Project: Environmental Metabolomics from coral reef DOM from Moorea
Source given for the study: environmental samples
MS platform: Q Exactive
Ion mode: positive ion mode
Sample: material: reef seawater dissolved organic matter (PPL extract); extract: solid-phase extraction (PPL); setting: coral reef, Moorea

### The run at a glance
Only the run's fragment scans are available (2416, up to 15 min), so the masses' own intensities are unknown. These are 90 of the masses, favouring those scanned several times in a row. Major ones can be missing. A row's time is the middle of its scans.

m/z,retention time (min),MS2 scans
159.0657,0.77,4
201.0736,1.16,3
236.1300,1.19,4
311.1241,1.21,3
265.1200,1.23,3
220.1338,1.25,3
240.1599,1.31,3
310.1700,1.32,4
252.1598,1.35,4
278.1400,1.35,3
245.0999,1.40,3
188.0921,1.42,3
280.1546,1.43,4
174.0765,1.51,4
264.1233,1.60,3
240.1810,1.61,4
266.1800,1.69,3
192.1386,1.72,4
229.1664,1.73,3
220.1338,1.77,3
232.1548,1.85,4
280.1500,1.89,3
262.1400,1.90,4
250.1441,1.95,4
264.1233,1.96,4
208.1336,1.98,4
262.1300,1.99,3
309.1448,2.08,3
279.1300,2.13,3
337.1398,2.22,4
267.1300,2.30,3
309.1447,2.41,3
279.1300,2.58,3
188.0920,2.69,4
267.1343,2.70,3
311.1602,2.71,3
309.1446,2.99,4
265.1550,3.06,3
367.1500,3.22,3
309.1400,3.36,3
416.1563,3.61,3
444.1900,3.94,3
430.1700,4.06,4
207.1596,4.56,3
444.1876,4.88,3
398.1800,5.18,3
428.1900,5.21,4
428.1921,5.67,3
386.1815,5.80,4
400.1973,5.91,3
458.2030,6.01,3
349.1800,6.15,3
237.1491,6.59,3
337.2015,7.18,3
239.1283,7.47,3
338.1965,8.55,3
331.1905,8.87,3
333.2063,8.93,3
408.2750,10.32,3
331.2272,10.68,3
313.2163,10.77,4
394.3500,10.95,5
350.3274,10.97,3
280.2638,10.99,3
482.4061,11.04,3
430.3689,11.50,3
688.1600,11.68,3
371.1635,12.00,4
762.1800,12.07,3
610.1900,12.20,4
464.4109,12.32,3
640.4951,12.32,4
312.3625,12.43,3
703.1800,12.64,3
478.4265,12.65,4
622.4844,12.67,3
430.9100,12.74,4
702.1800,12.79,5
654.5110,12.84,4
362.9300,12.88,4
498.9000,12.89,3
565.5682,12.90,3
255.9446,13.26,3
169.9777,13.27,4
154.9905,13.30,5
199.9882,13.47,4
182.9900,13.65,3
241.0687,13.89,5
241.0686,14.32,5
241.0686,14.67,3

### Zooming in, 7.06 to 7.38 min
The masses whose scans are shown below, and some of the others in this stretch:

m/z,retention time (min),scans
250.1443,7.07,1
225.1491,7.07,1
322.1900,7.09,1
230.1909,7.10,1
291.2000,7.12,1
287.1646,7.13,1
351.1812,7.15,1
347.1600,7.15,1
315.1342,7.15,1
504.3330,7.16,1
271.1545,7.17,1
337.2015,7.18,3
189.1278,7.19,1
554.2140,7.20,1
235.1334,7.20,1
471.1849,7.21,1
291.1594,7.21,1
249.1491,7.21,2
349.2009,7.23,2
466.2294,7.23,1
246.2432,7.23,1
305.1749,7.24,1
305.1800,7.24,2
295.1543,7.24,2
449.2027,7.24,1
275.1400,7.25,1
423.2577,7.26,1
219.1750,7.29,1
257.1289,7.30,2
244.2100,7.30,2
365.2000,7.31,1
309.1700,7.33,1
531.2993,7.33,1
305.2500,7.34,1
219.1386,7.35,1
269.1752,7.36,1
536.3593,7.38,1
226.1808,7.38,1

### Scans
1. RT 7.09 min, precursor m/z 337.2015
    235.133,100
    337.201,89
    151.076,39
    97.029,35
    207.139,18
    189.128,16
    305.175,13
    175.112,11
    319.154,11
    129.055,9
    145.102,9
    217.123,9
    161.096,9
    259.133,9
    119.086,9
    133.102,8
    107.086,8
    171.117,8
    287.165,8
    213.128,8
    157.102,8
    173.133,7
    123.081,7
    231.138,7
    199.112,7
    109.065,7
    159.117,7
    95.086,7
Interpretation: Ion formula C19H29O5+; adduct and structure open.
Fragment ions: 337.201 = precursor; 305.175 = C18H25O4+; 287.165 = C18H23O3+; 259.133 = C16H19O3+; 235.133 = C14H19O3+; 231.138 = C15H19O2+; 217.123 = C14H17O2+; 207.139 = C13H19O2+; 189.128 = C13H17O+; 175.112 = C12H15O+; 173.133 = C13H17+; 171.117 = C13H15+; 161.096 = C11H13O+; 159.117 = C12H15+; 157.102 = C12H13+; 151.076 = C9H11O2+; 145.102 = C11H13+; 133.102 = C10H13+; 129.055 = C6H9O3+; 123.081 = C8H11O+; 119.086 = C9H11+; 109.065 = C7H9O+; 107.086 = C8H11+; 97.029 = C5H5O2+; 95.086 = C7H11+

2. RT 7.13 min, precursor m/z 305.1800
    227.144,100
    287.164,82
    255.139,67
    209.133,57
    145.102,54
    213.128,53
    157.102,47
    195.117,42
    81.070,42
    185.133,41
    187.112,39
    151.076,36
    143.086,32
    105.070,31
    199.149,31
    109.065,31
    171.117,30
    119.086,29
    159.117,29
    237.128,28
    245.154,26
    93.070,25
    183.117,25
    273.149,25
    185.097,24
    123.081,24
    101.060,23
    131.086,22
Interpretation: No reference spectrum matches. No formula scored well. Low-mass fragments fit 171.117 C13H15+, 159.117 C12H15+, 157.102 C12H13+, 145.102 C11H13+, 143.086 C11H11+, 131.086 C10H11+, 119.086 C9H11+, 105.070 C8H9+, 101.060 C5H9O2+, 93.070 C7H9+, 81.070 C6H9+.

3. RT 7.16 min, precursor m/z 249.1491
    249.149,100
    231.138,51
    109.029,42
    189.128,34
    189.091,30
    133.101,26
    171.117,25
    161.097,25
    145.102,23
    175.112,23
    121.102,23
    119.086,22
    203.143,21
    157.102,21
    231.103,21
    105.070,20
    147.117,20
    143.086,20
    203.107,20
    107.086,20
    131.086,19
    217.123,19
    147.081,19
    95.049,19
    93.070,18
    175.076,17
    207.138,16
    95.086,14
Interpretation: Ion formula C15H21O3+; adduct and structure open.
Fragment ions: 249.149 = precursor; 231.138 = C15H19O2+; 217.123 = C14H17O2+; 207.138 = C13H19O2+; 203.143 = C14H19O+; 203.107 = C13H15O2+; 189.128 = C13H17O+; 189.091 = C12H13O2+; 175.112 = C12H15O+; 175.076 = C11H11O2+; 171.117 = C13H15+; 161.097 = C11H13O+; 157.102 = C12H13+; 147.117 = C11H15+; 147.081 = C10H11O+; 145.102 = C11H13+; 143.086 = C11H11+; 133.101 = C10H13+; 131.086 = C10H11+; 121.102 = C9H13+; 119.086 = C9H11+; 109.029 = C6H5O2+; 107.086 = C8H11+; 105.070 = C8H9+; 95.086 = C7H11+; 95.049 = C6H7O+; 93.070 = C7H9+

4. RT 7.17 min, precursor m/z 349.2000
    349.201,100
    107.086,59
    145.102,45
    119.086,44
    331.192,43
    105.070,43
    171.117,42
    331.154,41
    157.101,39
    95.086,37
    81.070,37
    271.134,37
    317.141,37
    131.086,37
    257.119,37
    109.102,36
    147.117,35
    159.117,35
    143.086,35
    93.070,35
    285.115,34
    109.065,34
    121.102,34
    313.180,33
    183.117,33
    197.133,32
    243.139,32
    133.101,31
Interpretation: Ion C20H29O5+, likely [M+H]+ of C20H28O5; structure open.
Fragment ions: 349.201 = precursor; 331.192 = C20H27O4+; 313.180 = C20H25O3+; 271.134 = C17H19O3+; 243.139 = C16H19O2+; 197.133 = C15H17+; 183.117 = C14H15+; 171.117 = C13H15+; 159.117 = C12H15+; 157.101 = C12H13+; 147.117 = C11H15+; 145.102 = C11H13+; 143.086 = C11H11+; 133.101 = C10H13+; 131.086 = C10H11+; 121.102 = C9H13+; 119.086 = C9H11+; 109.102 = C8H13+; 109.065 = C7H9O+; 107.086 = C8H11+; 105.070 = C8H9+; 95.086 = C7H11+; 93.070 = C7H9+; 81.070 = C6H9+

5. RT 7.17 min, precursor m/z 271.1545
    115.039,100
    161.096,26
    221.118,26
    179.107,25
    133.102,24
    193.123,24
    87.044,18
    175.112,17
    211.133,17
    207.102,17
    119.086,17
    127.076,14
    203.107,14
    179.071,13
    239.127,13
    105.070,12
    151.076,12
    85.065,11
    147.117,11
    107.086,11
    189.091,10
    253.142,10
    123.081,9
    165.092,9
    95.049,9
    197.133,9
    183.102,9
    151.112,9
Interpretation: Ion formula C14H23O5+; adduct and structure open.
Fragment ions: 239.127 = C13H19O4+; 221.118 = C13H17O3+; 211.133 = C12H19O3+; 207.102 = C12H15O3+; 203.107 = C13H15O2+; 193.123 = C12H17O2+; 189.091 = C12H13O2+; 183.102 = C10H15O3+; 179.107 = C11H15O2+; 175.112 = C12H15O+; 165.092 = C10H13O2+; 161.096 = C11H13O+; 151.112 = C10H15O+; 151.076 = C9H11O2+; 147.117 = C11H15+; 133.102 = C10H13+; 127.076 = C7H11O2+; 123.081 = C8H11O+; 119.086 = C9H11+; 115.039 = C5H7O3+; 107.086 = C8H11+; 105.070 = C8H9+; 95.049 = C6H7O+; 87.044 = C4H7O2+; 85.065 = C5H9O+

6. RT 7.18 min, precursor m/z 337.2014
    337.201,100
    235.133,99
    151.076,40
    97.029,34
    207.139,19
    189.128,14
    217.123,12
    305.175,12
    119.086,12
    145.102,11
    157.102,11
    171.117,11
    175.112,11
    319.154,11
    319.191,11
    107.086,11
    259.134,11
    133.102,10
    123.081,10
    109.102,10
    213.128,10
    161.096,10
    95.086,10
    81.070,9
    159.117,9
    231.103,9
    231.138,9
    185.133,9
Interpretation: Ion formula C19H29O5+; adduct and structure open.
Fragment ions: 337.201 = precursor; 319.191 = C19H27O4+; 305.175 = C18H25O4+; 259.134 = C16H19O3+; 235.133 = C14H19O3+; 231.138 = C15H19O2+; 217.123 = C14H17O2+; 207.139 = C13H19O2+; 189.128 = C13H17O+; 185.133 = C14H17+; 175.112 = C12H15O+; 171.117 = C13H15+; 161.096 = C11H13O+; 159.117 = C12H15+; 157.102 = C12H13+; 151.076 = C9H11O2+; 145.102 = C11H13+; 133.102 = C10H13+; 123.081 = C8H11O+; 119.086 = C9H11+; 109.102 = C8H13+; 107.086 = C8H11+; 97.029 = C5H5O2+; 95.086 = C7H11+; 81.070 = C6H9+

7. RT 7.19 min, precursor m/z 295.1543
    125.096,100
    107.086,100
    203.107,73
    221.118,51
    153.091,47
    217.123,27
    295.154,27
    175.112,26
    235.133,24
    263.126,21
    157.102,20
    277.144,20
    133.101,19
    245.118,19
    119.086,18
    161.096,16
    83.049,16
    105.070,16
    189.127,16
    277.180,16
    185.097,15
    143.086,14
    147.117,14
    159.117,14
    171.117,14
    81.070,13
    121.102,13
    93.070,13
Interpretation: Ion formula C16H23O5+; adduct and structure open.
Fragment ions: 295.154 = precursor; 277.144 = C16H21O4+; 245.118 = C15H17O3+; 235.133 = C14H19O3+; 221.118 = C13H17O3+; 217.123 = C14H17O2+; 203.107 = C13H15O2+; 189.127 = C13H17O+; 185.097 = C13H13O+; 175.112 = C12H15O+; 171.117 = C13H15+; 161.096 = C11H13O+; 159.117 = C12H15+; 157.102 = C12H13+; 153.091 = C9H13O2+; 147.117 = C11H15+; 143.086 = C11H11+; 133.101 = C10H13+; 125.096 = C8H13O+; 121.102 = C9H13+; 119.086 = C9H11+; 107.086 = C8H11+; 105.070 = C8H9+; 93.070 = C7H9+; 83.049 = C5H7O+; 81.070 = C6H9+

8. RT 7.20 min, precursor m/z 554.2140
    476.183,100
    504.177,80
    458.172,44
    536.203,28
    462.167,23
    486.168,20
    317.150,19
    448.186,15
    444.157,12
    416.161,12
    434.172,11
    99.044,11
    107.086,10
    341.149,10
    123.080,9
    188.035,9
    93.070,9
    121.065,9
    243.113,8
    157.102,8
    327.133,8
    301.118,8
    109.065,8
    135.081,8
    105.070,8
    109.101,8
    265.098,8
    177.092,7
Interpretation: Ion formula probably C28H32N3O9+.
Fragment ions: 536.203 = C28H30N3O8+; 504.177 = C27H26N3O7+; 486.168 = C27H24N3O6+; 476.183 = C26H26N3O6+; 462.167 = C25H24N3O6+; 458.172 = C26H24N3O5+; 448.186 = C25H26N3O5+; 434.172 = C24H24N3O5+; 416.161 = C24H22N3O4+; 341.149 = C19H21N2O4+; 327.133 = C18H19N2O4+; 317.150 = C17H21N2O4+; 301.118 = C16H17N2O4+; 265.098 = C16H13N2O2+; 243.113 = C14H15N2O2+; 188.035 = C10H6NO3+; 177.092 = C11H13O2+; 157.102 = C12H13+; 135.081 = C9H11O+; 123.080 = C8H11O+; 121.065 = C8H9O+; 109.101 = C8H13+; 109.065 = C7H9O+; 107.086 = C8H11+; 105.070 = C8H9+; 99.044 = C5H7O2+; 93.070 = C7H9+

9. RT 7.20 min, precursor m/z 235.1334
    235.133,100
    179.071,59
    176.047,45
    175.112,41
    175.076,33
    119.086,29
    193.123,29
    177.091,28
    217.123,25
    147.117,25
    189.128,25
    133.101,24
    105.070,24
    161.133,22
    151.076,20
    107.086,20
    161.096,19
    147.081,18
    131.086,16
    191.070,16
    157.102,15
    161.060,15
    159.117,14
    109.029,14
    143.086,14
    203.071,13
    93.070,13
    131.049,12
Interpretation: Ion formula C14H19O3+; adduct and structure open.
Fragment ions: 235.133 = precursor; 217.123 = C14H17O2+; 193.123 = C12H17O2+; 191.070 = C11H11O3+; 189.128 = C13H17O+; 179.071 = C10H11O3+; 177.091 = C11H13O2+; 175.112 = C12H15O+; 175.076 = C11H11O2+; 161.133 = C12H17+; 161.096 = C11H13O+; 161.060 = C10H9O2+; 159.117 = C12H15+; 157.102 = C12H13+; 151.076 = C9H11O2+; 147.117 = C11H15+; 147.081 = C10H11O+; 143.086 = C11H11+; 133.101 = C10H13+; 131.086 = C10H11+; 131.049 = C9H7O+; 119.086 = C9H11+; 109.029 = C6H5O2+; 107.086 = C8H11+; 105.070 = C8H9+; 93.070 = C7H9+

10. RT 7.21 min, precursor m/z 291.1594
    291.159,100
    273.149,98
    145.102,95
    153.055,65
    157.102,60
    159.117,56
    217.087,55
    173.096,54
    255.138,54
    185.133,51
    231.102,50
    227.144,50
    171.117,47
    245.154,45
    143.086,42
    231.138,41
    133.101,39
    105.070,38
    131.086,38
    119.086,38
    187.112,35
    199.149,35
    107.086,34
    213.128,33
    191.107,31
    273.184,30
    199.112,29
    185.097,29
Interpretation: Ion formula C17H23O4+; adduct and structure open.
Fragment ions: 291.159 = precursor; 273.149 = C17H21O3+; 255.138 = C17H19O2+; 245.154 = C16H21O2+; 231.138 = C15H19O2+; 231.102 = C14H15O3+; 227.144 = C16H19O+; 217.087 = C13H13O3+; 213.128 = C15H17O+; 199.149 = C15H19+; 199.112 = C14H15O+; 191.107 = C12H15O2+; 187.112 = C13H15O+; 185.133 = C14H17+; 185.097 = C13H13O+; 173.096 = C12H13O+; 171.117 = C13H15+; 159.117 = C12H15+; 157.102 = C12H13+; 153.055 = C8H9O3+; 145.102 = C11H13+; 143.086 = C11H11+; 133.101 = C10H13+; 131.086 = C10H11+; 119.086 = C9H11+; 107.086 = C8H11+; 105.070 = C8H9+

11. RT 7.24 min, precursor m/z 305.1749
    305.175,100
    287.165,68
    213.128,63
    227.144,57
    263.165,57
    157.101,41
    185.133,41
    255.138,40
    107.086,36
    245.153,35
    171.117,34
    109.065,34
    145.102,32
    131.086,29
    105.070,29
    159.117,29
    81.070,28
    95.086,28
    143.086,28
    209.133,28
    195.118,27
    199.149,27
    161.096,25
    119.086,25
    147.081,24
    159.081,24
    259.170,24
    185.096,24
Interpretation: Ion formula C18H25O4+; adduct and structure open.
Fragment ions: 305.175 = precursor; 287.165 = C18H23O3+; 263.165 = C16H23O3+; 259.170 = C17H23O2+; 255.138 = C17H19O2+; 227.144 = C16H19O+; 213.128 = C15H17O+; 209.133 = C16H17+; 199.149 = C15H19+; 195.118 = C15H15+; 185.133 = C14H17+; 185.096 = C13H13O+; 171.117 = C13H15+; 161.096 = C11H13O+; 159.117 = C12H15+; 159.081 = C11H11O+; 157.101 = C12H13+; 147.081 = C10H11O+; 145.102 = C11H13+; 143.086 = C11H11+; 131.086 = C10H11+; 119.086 = C9H11+; 109.065 = C7H9O+; 107.086 = C8H11+; 105.070 = C8H9+; 95.086 = C7H11+; 81.070 = C6H9+

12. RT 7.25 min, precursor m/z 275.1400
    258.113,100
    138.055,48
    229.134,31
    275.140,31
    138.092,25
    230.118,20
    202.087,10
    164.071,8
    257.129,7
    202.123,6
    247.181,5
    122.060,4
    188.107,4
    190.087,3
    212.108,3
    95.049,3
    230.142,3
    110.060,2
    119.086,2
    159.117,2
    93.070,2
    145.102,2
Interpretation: Ion C15H19N2O3+, likely [M+H]+ of C15H18N2O3; structure open.
Fragment ions: 275.140 = precursor; 258.113 = C15H16NO3+; 257.129 = C15H17N2O2+; 230.118 = C14H16NO2+; 229.134 = C14H17N2O+; 202.123 = C13H16NO+; 202.087 = C12H12NO2+; 164.071 = C9H10NO2+; 138.092 = C8H12NO+; 138.055 = C7H8NO2+

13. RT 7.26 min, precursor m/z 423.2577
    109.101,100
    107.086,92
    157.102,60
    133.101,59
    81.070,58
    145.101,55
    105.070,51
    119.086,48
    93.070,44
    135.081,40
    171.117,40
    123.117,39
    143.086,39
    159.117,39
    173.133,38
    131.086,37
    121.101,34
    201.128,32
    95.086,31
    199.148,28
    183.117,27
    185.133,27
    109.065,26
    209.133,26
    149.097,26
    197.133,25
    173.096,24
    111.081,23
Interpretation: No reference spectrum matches. Candidate ion formulas, none certain: C20H39O9+ 0.31. Low-mass fragments fit 173.133 C13H17+, 171.117 C13H15+, 159.117 C12H15+, 157.102 C12H13+, 149.097 C10H13O+, 145.101 C11H13+, 143.086 C11H11+, 135.081 C9H11O+, 133.101 C10H13+, 131.086 C10H11+, 123.117 C9H15+, 121.101 C9H13+, 119.086 C9H11+, 111.081 C7H11O+, 109.101 C8H13+, 109.065 C7H9O+, 107.086 C8H11+, 105.070 C8H9+, 95.086 C7H11+, 93.070 C7H9+, 81.070 C6H9+.

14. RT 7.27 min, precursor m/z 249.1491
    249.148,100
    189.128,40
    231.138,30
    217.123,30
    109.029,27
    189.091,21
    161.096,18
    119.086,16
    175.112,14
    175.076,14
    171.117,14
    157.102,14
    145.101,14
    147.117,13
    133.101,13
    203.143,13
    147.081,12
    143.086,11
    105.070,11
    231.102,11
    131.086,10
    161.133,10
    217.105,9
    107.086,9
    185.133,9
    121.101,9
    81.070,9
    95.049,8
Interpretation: Ion formula C15H21O3+; adduct and structure open.
Fragment ions: 249.148 = precursor; 231.138 = C15H19O2+; 217.123 = C14H17O2+; 203.143 = C14H19O+; 189.128 = C13H17O+; 189.091 = C12H13O2+; 185.133 = C14H17+; 175.112 = C12H15O+; 175.076 = C11H11O2+; 171.117 = C13H15+; 161.133 = C12H17+; 161.096 = C11H13O+; 157.102 = C12H13+; 147.117 = C11H15+; 147.081 = C10H11O+; 145.101 = C11H13+; 143.086 = C11H11+; 133.101 = C10H13+; 131.086 = C10H11+; 121.101 = C9H13+; 119.086 = C9H11+; 109.029 = C6H5O2+; 107.086 = C8H11+; 105.070 = C8H9+; 95.049 = C6H7O+; 81.070 = C6H9+

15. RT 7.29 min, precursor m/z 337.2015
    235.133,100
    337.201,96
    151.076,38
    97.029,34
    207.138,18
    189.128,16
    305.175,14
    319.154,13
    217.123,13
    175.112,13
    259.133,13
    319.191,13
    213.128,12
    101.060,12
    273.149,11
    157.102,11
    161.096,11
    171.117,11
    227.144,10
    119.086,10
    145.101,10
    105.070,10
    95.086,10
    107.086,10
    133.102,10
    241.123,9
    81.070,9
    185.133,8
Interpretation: Ion formula C19H29O5+; adduct and structure open.
Fragment ions: 337.201 = precursor; 319.191 = C19H27O4+; 305.175 = C18H25O4+; 273.149 = C17H21O3+; 259.133 = C16H19O3+; 241.123 = C16H17O2+; 235.133 = C14H19O3+; 227.144 = C16H19O+; 217.123 = C14H17O2+; 207.138 = C13H19O2+; 189.128 = C13H17O+; 185.133 = C14H17+; 175.112 = C12H15O+; 171.117 = C13H15+; 161.096 = C11H13O+; 157.102 = C12H13+; 151.076 = C9H11O2+; 145.101 = C11H13+; 133.102 = C10H13+; 119.086 = C9H11+; 107.086 = C8H11+; 105.070 = C8H9+; 101.060 = C5H9O2+; 97.029 = C5H5O2+; 95.086 = C7H11+; 81.070 = C6H9+

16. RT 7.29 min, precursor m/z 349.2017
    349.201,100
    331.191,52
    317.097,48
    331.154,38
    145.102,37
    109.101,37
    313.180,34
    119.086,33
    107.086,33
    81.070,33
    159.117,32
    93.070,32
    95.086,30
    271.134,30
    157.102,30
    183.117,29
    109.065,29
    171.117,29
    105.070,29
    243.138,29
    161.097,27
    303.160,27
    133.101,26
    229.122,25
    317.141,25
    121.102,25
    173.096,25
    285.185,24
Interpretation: Ion C20H29O5+, likely [M+H]+ of C20H28O5; structure open.
Structure candidates for C20H28O5 [M+H]+, most likely first: CC(C)C12C=C3C(O)CC4C5(C)CCC(OC5=O)C4(C)C3(CC1)OO2 (0.06); Plicatilisin A, CC(C)C1C(O)C(O)C2=C3OC(=O)C4=C3C(C)(CCC4O)CCC21C (0.05); Tricholomalide A, C=C1COC2C3C(=O)CC(C(C)C)C3(C)CC3OC(=O)CC3(C)C12O (0.05); other (0.84)
Fragment ions: 349.201 = precursor; 331.191 = C20H27O4+; 313.180 = C20H25O3+; 303.160 = C18H23O4+; 285.185 = C19H25O2+; 271.134 = C17H19O3+; 243.138 = C16H19O2+; 229.122 = C15H17O2+; 183.117 = C14H15+; 173.096 = C12H13O+; 171.117 = C13H15+; 161.097 = C11H13O+; 159.117 = C12H15+; 157.102 = C12H13+; 145.102 = C11H13+; 133.101 = C10H13+; 121.102 = C9H13+; 119.086 = C9H11+; 109.101 = C8H13+; 109.065 = C7H9O+; 107.086 = C8H11+; 105.070 = C8H9+; 95.086 = C7H11+; 93.070 = C7H9+; 81.070 = C6H9+

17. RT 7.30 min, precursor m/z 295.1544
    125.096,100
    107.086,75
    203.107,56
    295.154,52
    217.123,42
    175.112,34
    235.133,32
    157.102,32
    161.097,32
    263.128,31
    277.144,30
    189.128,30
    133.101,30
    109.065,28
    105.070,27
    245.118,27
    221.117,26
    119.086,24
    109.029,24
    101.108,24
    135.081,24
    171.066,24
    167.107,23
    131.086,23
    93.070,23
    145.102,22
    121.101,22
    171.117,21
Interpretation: Ion formula C16H23O5+; adduct and structure open.
Fragment ions: 295.154 = precursor; 277.144 = C16H21O4+; 263.128 = C15H19O4+; 245.118 = C15H17O3+; 235.133 = C14H19O3+; 221.117 = C13H17O3+; 217.123 = C14H17O2+; 203.107 = C13H15O2+; 189.128 = C13H17O+; 175.112 = C12H15O+; 171.117 = C13H15+; 171.066 = C8H11O4+; 167.107 = C10H15O2+; 161.097 = C11H13O+; 157.102 = C12H13+; 145.102 = C11H13+; 135.081 = C9H11O+; 133.101 = C10H13+; 131.086 = C10H11+; 125.096 = C8H13O+; 121.101 = C9H13+; 119.086 = C9H11+; 109.065 = C7H9O+; 109.029 = C6H5O2+; 107.086 = C8H11+; 105.070 = C8H9+; 93.070 = C7H9+

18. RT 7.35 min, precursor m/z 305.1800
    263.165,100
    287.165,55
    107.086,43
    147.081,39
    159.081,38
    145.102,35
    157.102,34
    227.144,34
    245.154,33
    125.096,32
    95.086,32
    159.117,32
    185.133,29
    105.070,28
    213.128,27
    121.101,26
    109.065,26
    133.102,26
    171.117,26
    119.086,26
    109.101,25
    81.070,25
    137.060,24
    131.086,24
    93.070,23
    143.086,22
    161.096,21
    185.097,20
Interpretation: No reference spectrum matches. No formula scored well. Low-mass fragments fit 171.117 C13H15+, 159.117 C12H15+, 157.102 C12H13+, 145.102 C11H13+, 143.086 C11H11+, 133.102 C10H13+, 131.086 C10H11+, 125.096 C8H13O+, 121.101 C9H13+, 119.086 C9H11+, 109.101 C8H13+, 107.086 C8H11+, 105.070 C8H9+, 95.086 C7H11+, 93.070 C7H9+, 81.070 C6H9+.

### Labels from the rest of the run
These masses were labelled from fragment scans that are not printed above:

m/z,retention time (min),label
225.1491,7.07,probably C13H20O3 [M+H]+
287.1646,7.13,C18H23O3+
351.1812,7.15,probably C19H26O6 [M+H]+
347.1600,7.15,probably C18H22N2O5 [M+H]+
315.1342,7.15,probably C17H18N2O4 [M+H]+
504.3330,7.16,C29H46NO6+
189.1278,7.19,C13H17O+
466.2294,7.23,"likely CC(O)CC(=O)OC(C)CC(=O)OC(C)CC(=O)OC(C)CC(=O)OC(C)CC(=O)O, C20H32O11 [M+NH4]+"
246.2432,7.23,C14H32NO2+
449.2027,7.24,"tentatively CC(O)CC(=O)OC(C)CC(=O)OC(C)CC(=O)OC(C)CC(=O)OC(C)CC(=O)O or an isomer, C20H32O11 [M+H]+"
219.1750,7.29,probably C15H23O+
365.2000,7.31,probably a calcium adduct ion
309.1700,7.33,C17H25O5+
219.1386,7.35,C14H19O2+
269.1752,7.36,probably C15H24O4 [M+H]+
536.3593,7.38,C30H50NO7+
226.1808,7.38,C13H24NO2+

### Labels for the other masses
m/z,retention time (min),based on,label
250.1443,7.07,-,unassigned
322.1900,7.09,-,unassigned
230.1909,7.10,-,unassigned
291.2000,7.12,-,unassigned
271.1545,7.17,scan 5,C14H23O5+
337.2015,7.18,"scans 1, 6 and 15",C19H29O5+
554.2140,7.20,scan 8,tentatively C28H32N3O9+
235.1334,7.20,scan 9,C14H19O3+
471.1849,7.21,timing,probably [M+Na]+ of the molecule that gives 466.2294 (C20H32O11)
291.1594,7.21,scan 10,C17H23O4+
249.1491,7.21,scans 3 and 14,C15H21O3+
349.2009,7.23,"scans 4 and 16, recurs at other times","probably C20H28O5 [M+H]+ (perhaps background, or a peak's tail)"
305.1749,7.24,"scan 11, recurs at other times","C18H25O4+ (perhaps background, or a peak's tail)"
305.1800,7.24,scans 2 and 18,unassigned
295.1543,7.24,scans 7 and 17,C16H23O5+
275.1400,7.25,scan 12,probably C15H18N2O3 [M+H]+
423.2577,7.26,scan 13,unassigned
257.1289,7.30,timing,probably [M+H-H2O]+ of the molecule that gives 275.1400 (C15H18N2O3)
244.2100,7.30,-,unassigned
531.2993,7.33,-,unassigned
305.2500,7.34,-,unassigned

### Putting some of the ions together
- At 7.23 min, 2 masses probably come from one molecule, likely CC(O)CC(=O)OC(C)CC(=O)OC(C)CC(=O)OC(C)CC(=O)OC(C)CC(=O)O (C20H32O11): 466.2294 [M+NH4]+ and 471.1849 [M+Na]+.
- At 7.25 min, 2 masses probably come from one molecule, C15H18N2O3: 275.1400 [M+H]+ and 257.1289 [M+H-H2O]+.